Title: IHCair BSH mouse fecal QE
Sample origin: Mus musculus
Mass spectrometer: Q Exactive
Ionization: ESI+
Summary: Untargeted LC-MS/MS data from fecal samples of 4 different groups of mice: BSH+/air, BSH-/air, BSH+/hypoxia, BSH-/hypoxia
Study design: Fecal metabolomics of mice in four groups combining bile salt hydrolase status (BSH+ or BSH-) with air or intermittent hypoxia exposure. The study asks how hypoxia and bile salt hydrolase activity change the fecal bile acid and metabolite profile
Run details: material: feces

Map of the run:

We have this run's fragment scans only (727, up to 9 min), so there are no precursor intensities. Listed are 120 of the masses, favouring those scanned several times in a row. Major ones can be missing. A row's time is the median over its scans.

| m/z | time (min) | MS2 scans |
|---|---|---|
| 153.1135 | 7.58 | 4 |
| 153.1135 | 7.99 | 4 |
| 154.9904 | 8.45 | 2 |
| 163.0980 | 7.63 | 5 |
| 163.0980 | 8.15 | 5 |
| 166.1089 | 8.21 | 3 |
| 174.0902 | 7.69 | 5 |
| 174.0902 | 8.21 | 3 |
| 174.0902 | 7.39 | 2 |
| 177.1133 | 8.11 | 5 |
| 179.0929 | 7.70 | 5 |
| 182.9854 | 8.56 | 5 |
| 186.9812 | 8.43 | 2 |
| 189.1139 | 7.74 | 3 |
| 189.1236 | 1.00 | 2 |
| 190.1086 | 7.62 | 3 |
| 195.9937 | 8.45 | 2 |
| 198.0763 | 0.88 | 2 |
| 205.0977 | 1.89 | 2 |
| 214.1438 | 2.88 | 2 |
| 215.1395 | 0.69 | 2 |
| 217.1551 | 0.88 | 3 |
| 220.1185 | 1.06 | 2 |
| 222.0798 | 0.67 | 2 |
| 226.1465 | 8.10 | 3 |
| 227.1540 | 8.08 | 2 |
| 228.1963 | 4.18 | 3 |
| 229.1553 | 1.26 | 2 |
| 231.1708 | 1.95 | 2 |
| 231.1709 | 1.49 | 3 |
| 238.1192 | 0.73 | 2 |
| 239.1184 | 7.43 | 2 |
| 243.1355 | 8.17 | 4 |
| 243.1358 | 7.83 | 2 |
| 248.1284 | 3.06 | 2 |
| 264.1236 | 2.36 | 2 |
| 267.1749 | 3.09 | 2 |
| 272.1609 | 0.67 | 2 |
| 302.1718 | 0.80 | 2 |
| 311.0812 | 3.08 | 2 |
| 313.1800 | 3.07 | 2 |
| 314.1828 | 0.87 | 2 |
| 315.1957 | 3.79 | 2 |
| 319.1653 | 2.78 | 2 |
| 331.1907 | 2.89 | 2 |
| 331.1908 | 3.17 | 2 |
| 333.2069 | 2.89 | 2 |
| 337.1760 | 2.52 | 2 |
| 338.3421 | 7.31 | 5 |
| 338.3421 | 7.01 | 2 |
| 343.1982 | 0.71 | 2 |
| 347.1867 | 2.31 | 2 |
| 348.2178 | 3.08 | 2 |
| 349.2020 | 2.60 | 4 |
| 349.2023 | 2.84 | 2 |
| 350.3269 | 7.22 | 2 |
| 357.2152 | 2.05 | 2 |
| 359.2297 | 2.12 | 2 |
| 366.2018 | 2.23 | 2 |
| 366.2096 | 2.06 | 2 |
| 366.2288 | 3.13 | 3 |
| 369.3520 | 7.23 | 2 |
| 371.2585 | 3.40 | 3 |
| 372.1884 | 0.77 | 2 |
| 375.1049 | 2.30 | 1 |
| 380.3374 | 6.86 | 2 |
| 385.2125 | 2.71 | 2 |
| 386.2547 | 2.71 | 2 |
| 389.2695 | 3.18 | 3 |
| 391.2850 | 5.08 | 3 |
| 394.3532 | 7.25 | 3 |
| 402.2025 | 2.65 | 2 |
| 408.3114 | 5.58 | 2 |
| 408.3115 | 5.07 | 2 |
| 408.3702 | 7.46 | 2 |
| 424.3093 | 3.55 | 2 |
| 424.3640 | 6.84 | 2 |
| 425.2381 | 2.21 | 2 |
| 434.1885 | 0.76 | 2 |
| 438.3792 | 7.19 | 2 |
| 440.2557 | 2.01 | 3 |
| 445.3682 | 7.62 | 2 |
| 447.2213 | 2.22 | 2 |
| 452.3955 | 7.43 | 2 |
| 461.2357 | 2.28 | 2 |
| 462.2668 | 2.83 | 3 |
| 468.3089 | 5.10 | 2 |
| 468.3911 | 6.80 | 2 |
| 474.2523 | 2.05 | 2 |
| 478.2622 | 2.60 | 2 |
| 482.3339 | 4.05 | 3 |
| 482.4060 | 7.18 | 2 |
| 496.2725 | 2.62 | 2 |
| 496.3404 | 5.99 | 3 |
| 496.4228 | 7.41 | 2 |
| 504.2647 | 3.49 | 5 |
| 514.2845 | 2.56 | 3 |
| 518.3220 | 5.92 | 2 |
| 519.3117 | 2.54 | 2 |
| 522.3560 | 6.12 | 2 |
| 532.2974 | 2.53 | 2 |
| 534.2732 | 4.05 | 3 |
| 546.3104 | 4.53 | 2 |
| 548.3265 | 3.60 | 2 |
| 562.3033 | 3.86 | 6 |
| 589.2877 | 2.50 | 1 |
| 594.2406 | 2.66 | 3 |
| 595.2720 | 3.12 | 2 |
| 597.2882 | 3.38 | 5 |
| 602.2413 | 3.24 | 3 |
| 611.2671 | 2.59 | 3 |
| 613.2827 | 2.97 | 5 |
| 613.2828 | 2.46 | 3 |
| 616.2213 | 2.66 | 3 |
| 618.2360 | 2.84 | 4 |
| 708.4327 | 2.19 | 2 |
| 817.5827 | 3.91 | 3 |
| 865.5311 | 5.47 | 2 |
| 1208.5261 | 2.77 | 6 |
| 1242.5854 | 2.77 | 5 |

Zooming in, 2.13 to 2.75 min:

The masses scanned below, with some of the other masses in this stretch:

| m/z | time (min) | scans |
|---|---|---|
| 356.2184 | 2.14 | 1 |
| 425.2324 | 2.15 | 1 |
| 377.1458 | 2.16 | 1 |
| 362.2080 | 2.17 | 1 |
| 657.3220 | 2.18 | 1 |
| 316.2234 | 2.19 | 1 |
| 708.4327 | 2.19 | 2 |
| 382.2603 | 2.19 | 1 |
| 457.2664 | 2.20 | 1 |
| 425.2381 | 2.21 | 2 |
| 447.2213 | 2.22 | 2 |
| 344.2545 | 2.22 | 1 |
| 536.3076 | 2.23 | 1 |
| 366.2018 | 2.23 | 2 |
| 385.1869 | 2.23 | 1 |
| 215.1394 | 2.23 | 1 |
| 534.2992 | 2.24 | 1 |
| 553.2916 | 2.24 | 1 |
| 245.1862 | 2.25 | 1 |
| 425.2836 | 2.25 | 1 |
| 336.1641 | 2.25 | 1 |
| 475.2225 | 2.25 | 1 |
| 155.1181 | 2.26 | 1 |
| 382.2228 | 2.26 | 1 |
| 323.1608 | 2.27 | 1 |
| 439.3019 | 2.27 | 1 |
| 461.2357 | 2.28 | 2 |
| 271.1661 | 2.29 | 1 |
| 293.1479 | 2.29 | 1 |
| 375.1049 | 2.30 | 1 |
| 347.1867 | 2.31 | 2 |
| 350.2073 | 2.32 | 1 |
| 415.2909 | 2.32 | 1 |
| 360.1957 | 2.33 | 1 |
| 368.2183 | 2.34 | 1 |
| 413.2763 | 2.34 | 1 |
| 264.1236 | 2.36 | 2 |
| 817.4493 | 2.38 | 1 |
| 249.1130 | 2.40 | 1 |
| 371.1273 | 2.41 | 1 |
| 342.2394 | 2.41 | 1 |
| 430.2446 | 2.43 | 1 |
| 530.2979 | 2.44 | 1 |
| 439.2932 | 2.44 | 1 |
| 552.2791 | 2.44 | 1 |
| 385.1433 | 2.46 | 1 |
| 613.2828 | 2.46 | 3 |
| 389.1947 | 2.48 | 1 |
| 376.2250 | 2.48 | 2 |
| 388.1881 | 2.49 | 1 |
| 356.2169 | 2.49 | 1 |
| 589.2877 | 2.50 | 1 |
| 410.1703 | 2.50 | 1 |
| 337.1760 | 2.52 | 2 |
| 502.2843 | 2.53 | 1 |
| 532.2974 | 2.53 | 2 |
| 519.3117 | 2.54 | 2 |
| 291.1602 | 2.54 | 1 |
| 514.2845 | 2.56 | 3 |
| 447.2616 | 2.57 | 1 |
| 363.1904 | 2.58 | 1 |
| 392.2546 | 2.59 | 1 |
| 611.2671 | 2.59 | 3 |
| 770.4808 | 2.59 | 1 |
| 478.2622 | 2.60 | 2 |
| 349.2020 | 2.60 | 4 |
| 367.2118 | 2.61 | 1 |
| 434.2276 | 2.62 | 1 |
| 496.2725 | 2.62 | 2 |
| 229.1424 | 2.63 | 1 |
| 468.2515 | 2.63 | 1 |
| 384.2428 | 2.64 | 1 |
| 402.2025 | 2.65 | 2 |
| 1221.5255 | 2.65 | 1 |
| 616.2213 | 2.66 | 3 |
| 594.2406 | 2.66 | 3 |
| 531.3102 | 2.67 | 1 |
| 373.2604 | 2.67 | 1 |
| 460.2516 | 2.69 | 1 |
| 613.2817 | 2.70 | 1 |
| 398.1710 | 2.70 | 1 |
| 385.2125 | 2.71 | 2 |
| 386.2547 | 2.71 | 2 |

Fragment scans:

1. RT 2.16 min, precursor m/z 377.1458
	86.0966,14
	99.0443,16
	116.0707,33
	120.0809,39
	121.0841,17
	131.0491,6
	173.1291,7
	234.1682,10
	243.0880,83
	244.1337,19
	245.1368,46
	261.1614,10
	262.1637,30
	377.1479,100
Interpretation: Tentatively Riboflavin, Cc1cc2nc3c(=O)[nH]c(=O)nc-3n(CC(O)C(O)C(O)CO)c2cc1C (C17H20N4O6, [M+H]+). Confidence 0.58.
Structure candidates for C17H20N4O6 [M+H]+, most likely first: Riboflavin, Cc1cc2nc3c(=O)[nH]c(=O)nc-3n(CC(O)C(O)C(O)CO)c2cc1C: 58%; Cc1ccc2c(nc3c(=O)[nH]c(=O)nc-3n2CC(O)C(O)C(O)CO)c1C: 8%; none of these: 34%
Peak assignments: 86.0966 = C5H12N+; 99.0443 = C5H7O2+; 116.0707 = C5H10NO2+; 120.0809 = C8H10N+; 131.0491 = C9H7O+; 243.0880 = C12H11N4O2+; 244.1337 = C15H18NO2+; 261.1614 = C15H21N2O2+; 377.1479 = precursor

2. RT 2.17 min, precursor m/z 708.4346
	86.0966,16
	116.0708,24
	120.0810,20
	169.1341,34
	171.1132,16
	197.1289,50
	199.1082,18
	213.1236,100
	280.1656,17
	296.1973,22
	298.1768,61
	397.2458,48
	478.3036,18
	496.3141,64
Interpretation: [M+H]+ of C34H57N7O9; probably CC(C)C(NC(=O)C(NC(=O)C1CCCN1C(=O)C(N)C(C)O)C(C)C)C(=O)NC(C(=O)N1CCCC1C(=O)N1CCCC1C(=O)O)C(C)C or a near isomer. Confidence 0.76.
Peak assignments: 86.0966 = C5H12N+; 116.0708 = C5H10NO2+; 120.0810 = C8H10N+; 169.1341 = C9H17N2O+; 171.1132 = C8H15N2O2+; 197.1289 = C10H17N2O2+; 199.1082 = C9H15N2O3+; 213.1236 = C10H17N2O3+; 280.1656 = C14H22N3O3+; 296.1973 = C15H26N3O3+; 496.3141 = C24H42N5O6+

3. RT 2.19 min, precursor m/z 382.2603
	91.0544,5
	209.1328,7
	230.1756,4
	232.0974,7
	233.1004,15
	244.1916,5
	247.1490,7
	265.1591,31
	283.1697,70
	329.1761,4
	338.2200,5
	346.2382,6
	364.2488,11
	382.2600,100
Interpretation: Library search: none. Ranked ion formulas (unconfirmed): C21H36NO5+ 0.75. The first would be C21H35NO5 as [M+H]+. Under C21H36NO5+: peaks explained: 364.2488 C21H34NO4+, 346.2382 C21H32NO3+, 283.1697 C19H23O2+, 265.1591 C19H21O+, 244.1916 C13H26NO3+, 230.1756 C12H24NO3+, 209.1328 C16H17+, 91.0544 C7H7+. Precursor loses H2O to 364.2488.

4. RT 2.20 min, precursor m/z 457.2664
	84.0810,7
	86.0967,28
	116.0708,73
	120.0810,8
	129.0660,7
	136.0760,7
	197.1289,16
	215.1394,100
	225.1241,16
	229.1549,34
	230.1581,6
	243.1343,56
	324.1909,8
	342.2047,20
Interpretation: Likely formula C21H36N4O7 ([M+H]+, ion C21H37N4O7+). Confidence 0.89.
Structure candidates for C21H36N4O7 [M+H]+, most likely first: CCC(C)C(NC(=O)C(N)CCC(=O)O)C(=O)NC(C(=O)N1CCCC1C(=O)O)C(C)C (in silico): 8%; CC(C)CC(NC(=O)C(N)CCC(=O)O)C(=O)NC(C(=O)N1CCCC1C(=O)O)C(C)C (in silico): 6%; none of these: 86%
Peak assignments: 84.0810 = C5H10N+; 86.0967 = C5H12N+; 116.0708 = C5H10NO2+; 120.0810 = C8H10N+; 129.0660 = C5H9N2O2+; 136.0760 = C8H10NO+; 197.1289 = C10H17N2O2+; 215.1394 = C10H19N2O3+; 225.1241 = C11H17N2O3+; 229.1549 = C11H21N2O3+; 243.1343 = C11H19N2O4+; 324.1909 = C16H26N3O4+

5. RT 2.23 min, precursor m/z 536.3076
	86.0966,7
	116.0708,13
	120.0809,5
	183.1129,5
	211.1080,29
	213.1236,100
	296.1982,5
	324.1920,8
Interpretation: Best ion formula, uncertain: C26H42N5O7+. Another ion of the same compound would help confirm this. Confidence 0.55.
Peak assignments: 86.0966 = C5H12N+; 116.0708 = C5H10NO2+; 120.0809 = C8H10N+; 183.1129 = C9H15N2O2+; 211.1080 = C10H15N2O3+; 213.1236 = C10H17N2O3+; 296.1982 = C15H26N3O3+; 324.1920 = C16H26N3O4+

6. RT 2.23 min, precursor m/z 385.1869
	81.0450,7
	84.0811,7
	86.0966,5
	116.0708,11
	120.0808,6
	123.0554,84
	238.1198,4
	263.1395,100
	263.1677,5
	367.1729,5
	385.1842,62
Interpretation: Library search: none. Ranked ion formulas (unconfirmed): C20H25N4O4+ 0.65. The first would be C20H24N4O4 as [M+H]+. Under C20H25N4O4+: assigned ions: 263.1395 C14H19N2O3+, 238.1198 C11H16N3O3+, 123.0554 C6H7N2O+, 120.0808 C8H10N+, 116.0708 C5H10NO2+, 86.0966 C5H12N+, 84.0811 C5H10N+, 81.0450 C4H5N2+.

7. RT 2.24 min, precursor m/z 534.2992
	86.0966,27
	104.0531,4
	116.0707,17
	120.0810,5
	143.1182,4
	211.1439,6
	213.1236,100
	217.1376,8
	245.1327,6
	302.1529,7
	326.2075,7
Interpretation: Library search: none. Formula: undetermined. Low-mass fragments fit 116.0707 C5H10NO2+, 86.0966 C5H12N+. Possible markers: 86.0966 (leucine or isoleucine immonium).

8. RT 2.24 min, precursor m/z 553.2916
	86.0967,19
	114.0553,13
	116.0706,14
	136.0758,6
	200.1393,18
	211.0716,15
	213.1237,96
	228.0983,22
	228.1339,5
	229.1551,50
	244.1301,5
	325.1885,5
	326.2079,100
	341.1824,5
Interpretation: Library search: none. Formula: undetermined. Low-mass fragments fit 116.0706 C5H10NO2+, 114.0553 C5H8NO2+, 86.0967 C5H12N+. Possible markers: 86.0967 (leucine or isoleucine immonium).

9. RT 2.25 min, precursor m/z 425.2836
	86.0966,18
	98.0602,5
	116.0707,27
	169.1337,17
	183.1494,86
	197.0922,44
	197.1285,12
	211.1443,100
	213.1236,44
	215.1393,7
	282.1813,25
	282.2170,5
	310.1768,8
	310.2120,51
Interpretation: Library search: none. Formula: undetermined. Low-mass fragments fit 116.0707 C5H10NO2+, 86.0966 C5H12N+. Possible markers: 86.0966 (leucine or isoleucine immonium).

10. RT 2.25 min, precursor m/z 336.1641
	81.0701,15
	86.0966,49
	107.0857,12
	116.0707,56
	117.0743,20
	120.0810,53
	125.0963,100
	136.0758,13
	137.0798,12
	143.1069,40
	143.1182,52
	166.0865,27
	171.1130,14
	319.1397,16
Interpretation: Best ion formula, uncertain: C14H26NO8+. This scan alone may not settle the call. Confidence 0.74.
Peak assignments: 81.0701 = C6H9+; 107.0857 = C8H11+; 125.0963 = C8H13O+; 143.1069 = C8H15O2+; 166.0865 = C9H12NO2+; 319.1397 = C14H23O8+ (loss of NH3)

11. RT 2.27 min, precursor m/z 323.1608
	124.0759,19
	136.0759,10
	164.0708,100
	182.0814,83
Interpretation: Best ion formula, uncertain: C16H23N2O5+. Confidence 0.51.
Peak assignments: 124.0759 = C7H10NO+; 136.0759 = C8H10NO+; 164.0708 = C9H10NO2+; 182.0814 = C9H12NO3+

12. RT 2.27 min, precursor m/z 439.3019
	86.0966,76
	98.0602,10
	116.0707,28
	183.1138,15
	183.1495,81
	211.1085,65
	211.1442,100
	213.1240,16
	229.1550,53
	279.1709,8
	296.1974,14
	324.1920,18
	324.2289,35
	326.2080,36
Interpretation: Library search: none. Ranked ion formulas (unconfirmed): C20H43N2O8+ 0.11. Low-mass fragments fit 116.0707 C5H10NO2+, 98.0602 C5H8NO+, 86.0966 C5H12N+. Possible markers: 86.0966 (leucine or isoleucine immonium).

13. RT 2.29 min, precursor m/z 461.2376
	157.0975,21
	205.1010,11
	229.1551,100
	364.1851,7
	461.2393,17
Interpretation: Likely formula C21H34N4O6 ([M+Na]+, ion C21H34N4NaO6+). Confidence 0.74.
Peak assignments: 157.0975 = C7H13N2O2+; 205.1010 = C16H13+; 229.1551 = C11H21N2O3+; 364.1851 = C16H27N3NaO5+ (loss of C5H7NO); 461.2393 = precursor

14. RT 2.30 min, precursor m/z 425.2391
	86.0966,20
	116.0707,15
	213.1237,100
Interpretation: Best ion formula, uncertain: C20H33N4O6+. Confidence 0.80.
Peak assignments: 86.0966 = C5H12N+; 116.0707 = C5H10NO2+; 213.1237 = C10H17N2O3+

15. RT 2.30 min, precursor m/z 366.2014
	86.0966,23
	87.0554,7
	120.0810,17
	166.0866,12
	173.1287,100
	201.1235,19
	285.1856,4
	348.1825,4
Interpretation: Tentatively Ser-Leu-Phe, CC(C)CC(NC(=O)C(N)CO)C(=O)NC(Cc1ccccc1)C(=O)O or a related isomer (C18H27N3O5, [M+H]+). Confidence 0.53.
Structure candidates for C18H27N3O5 [M+H]+, most likely first: Ser-Leu-Phe, CC(C)CC(NC(=O)C(N)CO)C(=O)NC(Cc1ccccc1)C(=O)O: 26%; Ser-Ile-Phe, CCC(C)C(NC(=O)C(N)CO)C(=O)NC(Cc1ccccc1)C(=O)O: 7%; none of these: 67%
Peak assignments: 86.0966 = C5H12N+; 87.0554 = C3H7N2O+; 120.0810 = C8H10N+; 166.0866 = C9H12NO2+; 173.1287 = C8H17N2O2+; 201.1235 = C9H17N2O3+

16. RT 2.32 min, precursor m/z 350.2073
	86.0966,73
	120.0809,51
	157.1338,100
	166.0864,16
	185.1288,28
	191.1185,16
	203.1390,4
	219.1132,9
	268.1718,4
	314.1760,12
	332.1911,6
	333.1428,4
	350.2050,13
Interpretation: Likely formula C18H27N3O4 ([M+H]+, ion C18H28N3O4+). Confidence 0.95.
Structure candidates for C18H27N3O4 [M+H]+, most likely first: Ala-Phe-Leu, CC(C)CC(NC(=O)C(Cc1ccccc1)NC(=O)C(C)N)C(=O)O: 16%; Ala-Phe-Ile, CCC(C)C(NC(=O)C(Cc1ccccc1)NC(=O)C(C)N)C(=O)O: 12%; none of these: 72%
Peak assignments: 86.0966 = C5H12N+; 120.0809 = C8H10N+; 157.1338 = C8H17N2O+; 166.0864 = C9H12NO2+; 185.1288 = C9H17N2O2+; 191.1185 = C11H15N2O+; 203.1390 = C9H19N2O3+; 219.1132 = C12H15N2O2+; 350.2050 = precursor

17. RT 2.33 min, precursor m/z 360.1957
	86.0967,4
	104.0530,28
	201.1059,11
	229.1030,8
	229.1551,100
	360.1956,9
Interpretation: Tentatively Met-Pro-Ile, CCC(C)C(NC(=O)C1CCCN1C(=O)C(N)CCSC)C(=O)O or a related isomer (C16H29N3O4S, [M+H]+). Confidence 0.52.
Structure candidates for C16H29N3O4S [M+H]+, most likely first: Met-Pro-Ile, CCC(C)C(NC(=O)C1CCCN1C(=O)C(N)CCSC)C(=O)O: 22%; Met-Pro-Leu, CSCCC(N)C(=O)N1CCCC1C(=O)NC(CC(C)C)C(=O)O: 17%; none of these: 61%
Peak assignments: 86.0967 = C5H12N+; 104.0530 = C4H10NS+; 201.1059 = C9H17N2OS+; 229.1551 = C11H21N2O3+; 360.1956 = precursor

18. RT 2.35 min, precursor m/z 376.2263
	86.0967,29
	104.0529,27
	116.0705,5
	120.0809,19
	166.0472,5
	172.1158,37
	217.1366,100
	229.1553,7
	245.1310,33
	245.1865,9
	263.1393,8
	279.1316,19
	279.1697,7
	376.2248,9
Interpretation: Likely formula C17H33N3O4S ([M+H]+, ion C17H34N3O4S+). This scan alone may not settle the call. Confidence 0.80.
Peak assignments: 86.0967 = C5H12N+; 104.0529 = C4H10NS+; 116.0705 = C5H10NO2+; 120.0809 = C8H10N+; 172.1158 = C9H18NS+; 217.1366 = C10H21N2OS+; 229.1553 = C11H21N2O3+; 245.1310 = C11H21N2O2S+; 245.1865 = C12H25N2O3+; 279.1697 = C15H23N2O3+; 376.2248 = precursor

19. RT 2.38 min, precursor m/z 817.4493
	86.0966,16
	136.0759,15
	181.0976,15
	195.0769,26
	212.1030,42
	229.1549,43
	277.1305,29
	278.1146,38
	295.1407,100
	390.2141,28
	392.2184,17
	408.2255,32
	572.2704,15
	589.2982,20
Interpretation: Best ion formula, uncertain: C39H61N8O11+. Confidence 0.65.
Peak assignments: 86.0966 = C5H12N+; 136.0759 = C8H10NO+; 181.0976 = C9H13N2O2+; 195.0769 = C9H11N2O3+; 212.1030 = C9H14N3O3+; 229.1549 = C11H21N2O3+; 277.1305 = C13H17N4O3+; 589.2982 = C28H41N6O8+

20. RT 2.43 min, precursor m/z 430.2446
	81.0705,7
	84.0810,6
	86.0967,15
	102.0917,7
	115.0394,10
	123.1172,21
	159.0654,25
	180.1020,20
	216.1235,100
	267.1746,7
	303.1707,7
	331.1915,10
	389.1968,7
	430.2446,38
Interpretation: Likely COC(=O)CCC(=O)OCCN1C(C)(C)CC(OC(=O)CCC(=O)OC)CC1(C)C (C21H35NO8, [M+H]+). Confidence 0.74.
Structure candidates for C21H35NO8 [M+H]+, most likely first: COC(=O)CCC(=O)OCCN1C(C)(C)CC(OC(=O)CCC(=O)OC)CC1(C)C: 74%; none of these: 26%
Peak assignments: 81.0705 = C6H9+; 84.0810 = C5H10N+ tetrahydropyridinium (piperidine type); 86.0967 = C5H12N+; 102.0917 = C5H12NO+; 115.0394 = C5H7O3+ (*C(=O)CCC(=O)OC); 123.1172 = C9H15+; 159.0654 = C7H11O4+ (*CCOC(=O)CCC(=O)OC); 180.1020 = C10H14NO2+; 216.1235 = C10H18NO4+; 267.1746 = C19H23O+; 331.1915 = C20H27O4+; 430.2446 = precursor

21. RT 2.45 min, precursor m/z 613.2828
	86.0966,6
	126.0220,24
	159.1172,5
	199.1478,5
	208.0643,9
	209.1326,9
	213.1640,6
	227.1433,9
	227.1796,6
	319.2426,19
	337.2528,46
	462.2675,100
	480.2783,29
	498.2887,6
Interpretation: Tentatively 3-Sulfocholyltaurine, CC(CCC(=O)NCCS(=O)(=O)O)C1CCC2C3C(O)CC4CC(OS(=O)(=O)O)CCC4(C)C3CC(O)C12C or a related isomer (C26H45NO10S2, [M+NH4]+). Confidence 0.52.
Structure candidates for C26H45NO10S2 [M+NH4]+, most likely first: 3-Sulfocholyltaurine, CC(CCC(=O)NCCS(=O)(=O)O)C1CCC2C3C(O)CC4CC(OS(=O)(=O)O)CCC4(C)C3CC(O)C12C: 26%; CC(CCC(=O)NCCS(=O)(=O)O)C1CCC2C3C(OS(=O)(=O)O)CC4CC(O)CCC4(C)C3CC(O)C12C: 16%; none of these: 58%
Peak assignments: 86.0966 = C5H12N+; 126.0220 = C2H8NO3S+; 159.1172 = C12H15+; 199.1478 = C15H19+; 208.0643 = C7H14NO4S+; 213.1640 = C16H21+; 227.1433 = C16H19O+; 227.1796 = C17H23+

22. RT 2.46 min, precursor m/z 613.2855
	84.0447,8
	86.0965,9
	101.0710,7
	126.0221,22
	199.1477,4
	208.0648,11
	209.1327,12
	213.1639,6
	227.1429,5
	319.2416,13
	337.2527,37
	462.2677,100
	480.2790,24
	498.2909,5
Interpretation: Composition C26H49N2O10S2+; not identified further. Confidence 0.99.
Peak assignments: 84.0447 = C4H6NO+; 86.0965 = C5H12N+; 101.0710 = C4H9N2O+; 126.0221 = C2H8NO3S+; 199.1477 = C15H19+; 208.0648 = C7H14NO4S+; 213.1639 = C16H21+; 227.1429 = C16H19O+; 480.2790 = C22H42NO10+; 498.2909 = C23H48NO6S2+

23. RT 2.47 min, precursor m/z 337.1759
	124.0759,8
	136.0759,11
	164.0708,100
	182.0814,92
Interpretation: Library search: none. Ranked ion formulas (unconfirmed): C17H25N2O5+ 0.84. The first would be C17H24N2O5 as [M+H]+. Under C17H25N2O5+: fragment formulas: 182.0814 C9H12NO3+, 164.0708 C9H10NO2+, 136.0759 C8H10NO+, 124.0759 C7H10NO+.

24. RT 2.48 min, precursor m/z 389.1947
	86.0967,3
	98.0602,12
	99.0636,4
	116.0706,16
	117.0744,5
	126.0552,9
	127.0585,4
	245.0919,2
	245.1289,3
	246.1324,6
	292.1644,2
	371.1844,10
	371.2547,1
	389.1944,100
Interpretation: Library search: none. Formula: undetermined. Precursor loses H2O to 371.1844. Low-mass fragments fit 126.0552 C6H8NO2+, 116.0706 C5H10NO2+, 98.0602 C5H8NO+, 86.0967 C5H12N+. Possible markers: 86.0967 (leucine or isoleucine immonium).

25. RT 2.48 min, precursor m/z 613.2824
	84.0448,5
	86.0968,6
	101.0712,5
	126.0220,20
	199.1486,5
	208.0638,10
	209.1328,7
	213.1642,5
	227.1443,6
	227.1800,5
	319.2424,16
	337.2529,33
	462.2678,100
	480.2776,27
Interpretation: Composition C26H49N2O10S2+; not identified further.

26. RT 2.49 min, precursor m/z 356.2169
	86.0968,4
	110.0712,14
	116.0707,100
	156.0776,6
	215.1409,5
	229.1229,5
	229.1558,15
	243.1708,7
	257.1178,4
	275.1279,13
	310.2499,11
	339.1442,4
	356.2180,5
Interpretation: Best ion formula, uncertain: C17H30N3O5+. Another ion of the same compound would help confirm this. Confidence 0.53.
Peak assignments: 86.0968 = C5H12N+; 110.0712 = C5H8N3+; 116.0707 = C5H10NO2+; 156.0776 = C6H10N3O2+; 229.1229 = C15H17O2+; 229.1558 = C11H21N2O3+; 243.1708 = C12H23N2O3+; 356.2180 = precursor

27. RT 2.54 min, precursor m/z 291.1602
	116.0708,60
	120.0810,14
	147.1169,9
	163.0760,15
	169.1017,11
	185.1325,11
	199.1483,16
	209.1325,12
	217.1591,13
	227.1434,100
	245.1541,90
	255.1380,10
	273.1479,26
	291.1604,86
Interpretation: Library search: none. Formula: undetermined. Precursor loses CH2O2 to 245.1541, CH2O2 + H2O to 227.1434, C2H2O3 to 217.1591. Low-mass fragments fit 169.1017 C13H13+, 147.1169 C11H15+, 120.0810 C8H10N+, 116.0708 C5H10NO2+.

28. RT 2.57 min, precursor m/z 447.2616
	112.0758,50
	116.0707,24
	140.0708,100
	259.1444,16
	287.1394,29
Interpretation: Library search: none. Ranked ion formulas (unconfirmed): C23H35N4O5+ 0.17. Low-mass fragments fit 140.0708 C7H10NO2+, 116.0707 C5H10NO2+, 112.0758 C6H10NO+.

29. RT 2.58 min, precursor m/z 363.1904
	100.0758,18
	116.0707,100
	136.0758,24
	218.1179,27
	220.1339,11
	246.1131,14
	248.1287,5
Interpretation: Best ion formula, uncertain: C19H27N2O5+. Confidence 0.69.
Peak assignments: 100.0758 = C5H10NO+; 116.0707 = C5H10NO2+; 136.0758 = C8H10NO+; 218.1179 = C13H16NO2+; 220.1339 = C13H18NO2+; 246.1131 = C14H16NO3+; 248.1287 = C14H18NO3+

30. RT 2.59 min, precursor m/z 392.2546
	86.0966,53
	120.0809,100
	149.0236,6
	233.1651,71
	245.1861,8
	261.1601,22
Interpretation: Tentatively Phe-Leu-Ile, CCC(C)C(NC(=O)C(CC(C)C)NC(=O)C(N)Cc1ccccc1)C(=O)O or a related isomer (C21H33N3O4, [M+H]+). Confidence 0.52.
Peak assignments: 86.0966 = C5H12N+; 120.0809 = C8H10N+; 149.0236 = C8H5O3+; 233.1651 = C14H21N2O+; 245.1861 = C12H25N2O3+; 261.1601 = C15H21N2O2+

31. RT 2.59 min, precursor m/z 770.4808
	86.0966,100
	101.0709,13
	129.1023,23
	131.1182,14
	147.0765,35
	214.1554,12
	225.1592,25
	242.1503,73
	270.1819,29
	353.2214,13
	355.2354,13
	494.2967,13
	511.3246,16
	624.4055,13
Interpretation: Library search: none. Formula: undetermined. Low-mass fragments fit 147.0765 C5H11N2O3+, 131.1182 C6H15N2O+, 129.1023 C6H13N2O+, 101.0709 C4H9N2O+, 86.0966 C5H12N+. Possible markers: 86.0966 (leucine or isoleucine immonium).

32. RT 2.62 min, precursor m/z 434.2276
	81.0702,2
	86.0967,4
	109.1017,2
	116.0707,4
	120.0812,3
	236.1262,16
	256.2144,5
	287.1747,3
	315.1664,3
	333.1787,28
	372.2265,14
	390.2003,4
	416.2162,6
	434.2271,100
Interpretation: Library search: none. Ranked ion formulas (unconfirmed): C18H38NNaO7P+ 0.77. The first would be C18H38NO7P as [M+Na]+. Under C18H38NNaO7P+: assigned ions: 416.2162 C18H36NNaO6P+, 390.2003 C16H34NNaO6P+, 372.2265 C17H36NNaO4P+, 287.1747 C13H29NaO3P+, 120.0812 C8H10N+, 116.0707 C5H10NO2+, 109.1017 C8H13+, 86.0967 C5H12N+, 81.0702 C6H9+. Precursor loses H2O to 416.2162.

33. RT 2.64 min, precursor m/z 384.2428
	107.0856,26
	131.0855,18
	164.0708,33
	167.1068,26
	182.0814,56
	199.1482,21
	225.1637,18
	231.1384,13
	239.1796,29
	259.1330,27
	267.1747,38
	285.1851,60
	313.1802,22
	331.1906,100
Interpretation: Probably not a sample metabolite as such: calcium adduct ion, CaC17H36N4O3+. Confidence 0.58.

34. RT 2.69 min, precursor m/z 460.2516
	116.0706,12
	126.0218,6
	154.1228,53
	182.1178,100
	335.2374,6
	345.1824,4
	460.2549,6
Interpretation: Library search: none. Formula: undetermined. Low-mass fragments fit 154.1228 C9H16NO+, 116.0706 C5H10NO2+.

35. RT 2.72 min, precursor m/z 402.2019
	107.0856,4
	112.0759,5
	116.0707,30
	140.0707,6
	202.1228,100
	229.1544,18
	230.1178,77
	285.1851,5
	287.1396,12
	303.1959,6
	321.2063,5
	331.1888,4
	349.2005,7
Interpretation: Likely formula C21H27N3O5 ([M+H]+, ion C21H28N3O5+). Confidence 0.88. Likely class: Polypeptides. This scan alone may not settle the call.
Structure candidates for C21H27N3O5 [M+H]+, most likely first: CC(=O)N1CCCC1C(=O)NC(Cc1ccccc1)C(=O)N1CCCC1C(=O)O (in silico): 16%; none of these: 84%
Peak assignments: 107.0856 = C8H11+; 112.0759 = C6H10NO+; 116.0707 = C5H10NO2+; 140.0707 = C7H10NO2+; 202.1228 = C13H16NO+; 229.1544 = C11H21N2O3+; 230.1178 = C14H16NO2+; 285.1851 = C19H25O2+; 287.1396 = C16H19N2O3+; 303.1959 = C19H27O3+ (loss of C2HN3O2)

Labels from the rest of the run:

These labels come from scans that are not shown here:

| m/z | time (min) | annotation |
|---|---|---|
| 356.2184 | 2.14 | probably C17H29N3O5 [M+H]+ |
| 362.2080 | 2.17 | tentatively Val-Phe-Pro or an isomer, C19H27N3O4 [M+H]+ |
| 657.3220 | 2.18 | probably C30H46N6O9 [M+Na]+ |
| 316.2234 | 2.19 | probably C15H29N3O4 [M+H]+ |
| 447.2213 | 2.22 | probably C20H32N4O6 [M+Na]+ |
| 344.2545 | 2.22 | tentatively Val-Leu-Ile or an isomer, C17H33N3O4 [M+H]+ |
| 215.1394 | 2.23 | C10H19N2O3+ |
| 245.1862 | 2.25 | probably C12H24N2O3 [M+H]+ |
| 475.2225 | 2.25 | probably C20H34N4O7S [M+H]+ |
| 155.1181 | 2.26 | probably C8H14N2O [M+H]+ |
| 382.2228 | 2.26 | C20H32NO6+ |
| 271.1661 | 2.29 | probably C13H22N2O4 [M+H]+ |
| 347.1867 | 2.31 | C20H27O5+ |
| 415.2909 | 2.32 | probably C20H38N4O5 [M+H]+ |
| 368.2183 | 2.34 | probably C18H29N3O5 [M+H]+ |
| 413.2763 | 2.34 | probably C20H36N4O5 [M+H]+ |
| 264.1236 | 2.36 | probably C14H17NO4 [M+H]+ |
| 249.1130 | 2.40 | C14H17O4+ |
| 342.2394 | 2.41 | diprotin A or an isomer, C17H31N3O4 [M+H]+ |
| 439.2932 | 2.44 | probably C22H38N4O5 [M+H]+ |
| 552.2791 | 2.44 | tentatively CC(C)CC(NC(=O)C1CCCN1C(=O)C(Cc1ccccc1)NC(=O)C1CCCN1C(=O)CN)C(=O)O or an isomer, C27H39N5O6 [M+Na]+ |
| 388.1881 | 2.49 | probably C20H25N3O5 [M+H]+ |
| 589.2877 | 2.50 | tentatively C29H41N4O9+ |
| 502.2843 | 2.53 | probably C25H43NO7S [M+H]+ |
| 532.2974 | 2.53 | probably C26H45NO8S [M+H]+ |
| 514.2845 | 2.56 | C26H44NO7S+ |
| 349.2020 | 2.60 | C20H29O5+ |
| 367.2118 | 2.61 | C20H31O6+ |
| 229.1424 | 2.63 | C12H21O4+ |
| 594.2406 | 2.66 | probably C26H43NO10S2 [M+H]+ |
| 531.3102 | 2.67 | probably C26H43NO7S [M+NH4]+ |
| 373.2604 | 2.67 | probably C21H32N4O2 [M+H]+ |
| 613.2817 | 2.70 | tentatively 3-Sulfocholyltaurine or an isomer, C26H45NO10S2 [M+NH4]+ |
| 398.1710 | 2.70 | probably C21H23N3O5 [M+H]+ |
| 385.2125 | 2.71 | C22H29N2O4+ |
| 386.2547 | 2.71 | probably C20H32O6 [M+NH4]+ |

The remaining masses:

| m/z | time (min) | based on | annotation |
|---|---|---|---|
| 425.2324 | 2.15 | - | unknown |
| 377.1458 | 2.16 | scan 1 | tentatively Riboflavin, C17H20N4O6 [M+H]+ |
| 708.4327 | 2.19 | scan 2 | likely CC(C)C(NC(=O)C(NC(=O)C1CCCN1C(=O)C(N)C(C)O)C(C)C)C(=O)NC(C(=O)N1CCCC1C(=O)N1CCCC1C(=O)O)C(C)C or an isomer, C34H57N7O9 [M+H]+ |
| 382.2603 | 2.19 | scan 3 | unknown |
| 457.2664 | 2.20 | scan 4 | probably C21H36N4O7 [M+H]+ |
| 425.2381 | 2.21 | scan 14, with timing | probably [M+H]+ of the molecule that gives 447.2213 (C20H32N4O6) |
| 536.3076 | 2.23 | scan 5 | tentatively C26H42N5O7+ |
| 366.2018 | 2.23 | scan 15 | tentatively Ser-Leu-Phe or an isomer, C18H27N3O5 [M+H]+ |
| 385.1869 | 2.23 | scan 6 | unknown |
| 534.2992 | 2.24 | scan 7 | unknown |
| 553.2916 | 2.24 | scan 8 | unknown |
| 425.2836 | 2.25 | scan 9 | unknown |
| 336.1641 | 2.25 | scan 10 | tentatively C14H26NO8+ |
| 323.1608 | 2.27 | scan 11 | tentatively C16H23N2O5+ |
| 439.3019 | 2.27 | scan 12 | unknown |
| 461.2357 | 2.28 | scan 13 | probably C21H34N4O6 [M+Na]+ |
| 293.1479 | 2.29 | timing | probably [M+Na]+ of the molecule that gives 271.1661 (C13H22N2O4) |
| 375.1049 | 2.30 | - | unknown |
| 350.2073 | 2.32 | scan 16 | probably C18H27N3O4 [M+H]+ |
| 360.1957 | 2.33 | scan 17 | tentatively Met-Pro-Ile or an isomer, C16H29N3O4S [M+H]+ |
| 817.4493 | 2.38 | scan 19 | tentatively C39H61N8O11+ |
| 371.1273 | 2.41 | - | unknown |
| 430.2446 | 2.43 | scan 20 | likely COC(=O)CCC(=O)OCCN1C(C)(C)CC(OC(=O)CCC(=O)OC)CC1(C)C, C21H35NO8 [M+H]+, usually a lab contaminant |
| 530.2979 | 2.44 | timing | probably [M+H]+ of the molecule that gives 552.2791 (C27H39N5O6) |
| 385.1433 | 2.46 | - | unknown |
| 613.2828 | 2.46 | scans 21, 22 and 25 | tentatively 3-Sulfocholyltaurine or an isomer, C26H45NO10S2 [M+NH4]+ |
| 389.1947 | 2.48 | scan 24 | unknown |
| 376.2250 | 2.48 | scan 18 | probably C17H33N3O4S [M+H]+ |
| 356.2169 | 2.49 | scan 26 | tentatively C17H30N3O5+ |
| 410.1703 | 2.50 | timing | probably [M+Na]+ of the molecule that gives 388.1881 (C20H25N3O5) |
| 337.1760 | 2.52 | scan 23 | unknown |
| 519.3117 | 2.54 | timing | probably [M+NH4]+ of the molecule that gives 502.2843 (C25H43NO7S) |
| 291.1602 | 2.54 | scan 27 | unknown |
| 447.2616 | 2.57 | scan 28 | unknown |
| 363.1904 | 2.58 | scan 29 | tentatively C19H27N2O5+ |
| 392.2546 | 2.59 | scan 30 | tentatively Phe-Leu-Ile or an isomer, C21H33N3O4 [M+H]+ |
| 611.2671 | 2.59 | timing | probably [M+NH4]+ of the molecule that gives 594.2406 (C26H43NO10S2) |
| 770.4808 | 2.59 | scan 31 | unknown |
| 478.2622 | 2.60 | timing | probably [M+H-2H2O]+ of the molecule that gives 531.3102 (C26H43NO7S) |
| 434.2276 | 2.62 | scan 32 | unknown |
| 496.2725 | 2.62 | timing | probably [M+H-H2O]+ of the molecule that gives 531.3102 (C26H43NO7S) |
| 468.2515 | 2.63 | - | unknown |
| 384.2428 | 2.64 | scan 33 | probably a calcium adduct ion |
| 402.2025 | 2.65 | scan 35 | probably C21H27N3O5 [M+H]+ |
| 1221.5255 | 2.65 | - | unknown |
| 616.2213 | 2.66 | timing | probably [M+Na]+ of the molecule that gives 594.2406 (C26H43NO10S2) |
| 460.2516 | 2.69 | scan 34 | unknown |

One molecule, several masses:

- At 2.22 min, 2 masses probably come from one molecule, C20H32N4O6: 447.2213 [M+Na]+ and 425.2381 [M+H]+.
- At 2.29 min, 2 masses probably come from one molecule, C13H22N2O4: 271.1661 [M+H]+ and 293.1479 [M+Na]+.
- At 2.44 min, 2 masses probably come from one molecule, tentatively CC(C)CC(NC(=O)C1CCCN1C(=O)C(Cc1ccccc1)NC(=O)C1CCCN1C(=O)CN)C(=O)O or an isomer (C27H39N5O6): 552.2791 [M+Na]+ and 530.2979 [M+H]+.
- At 2.49 min, 2 masses probably come from one molecule, C20H25N3O5: 388.1881 [M+H]+ and 410.1703 [M+Na]+.
- At 2.53 min, 2 masses probably come from one molecule, C25H43NO7S: 502.2843 [M+H]+ and 519.3117 [M+NH4]+.
- At 2.66 min, 3 masses probably come from one molecule, C26H43NO10S2: 594.2406 [M+H]+, 616.2213 [M+Na]+ and 611.2671 [M+NH4]+.
- At 2.67 min, 3 masses probably come from one molecule, C26H43NO7S: 531.3102 [M+NH4]+, 496.2725 [M+H-H2O]+ and 478.2622 [M+H-2H2O]+.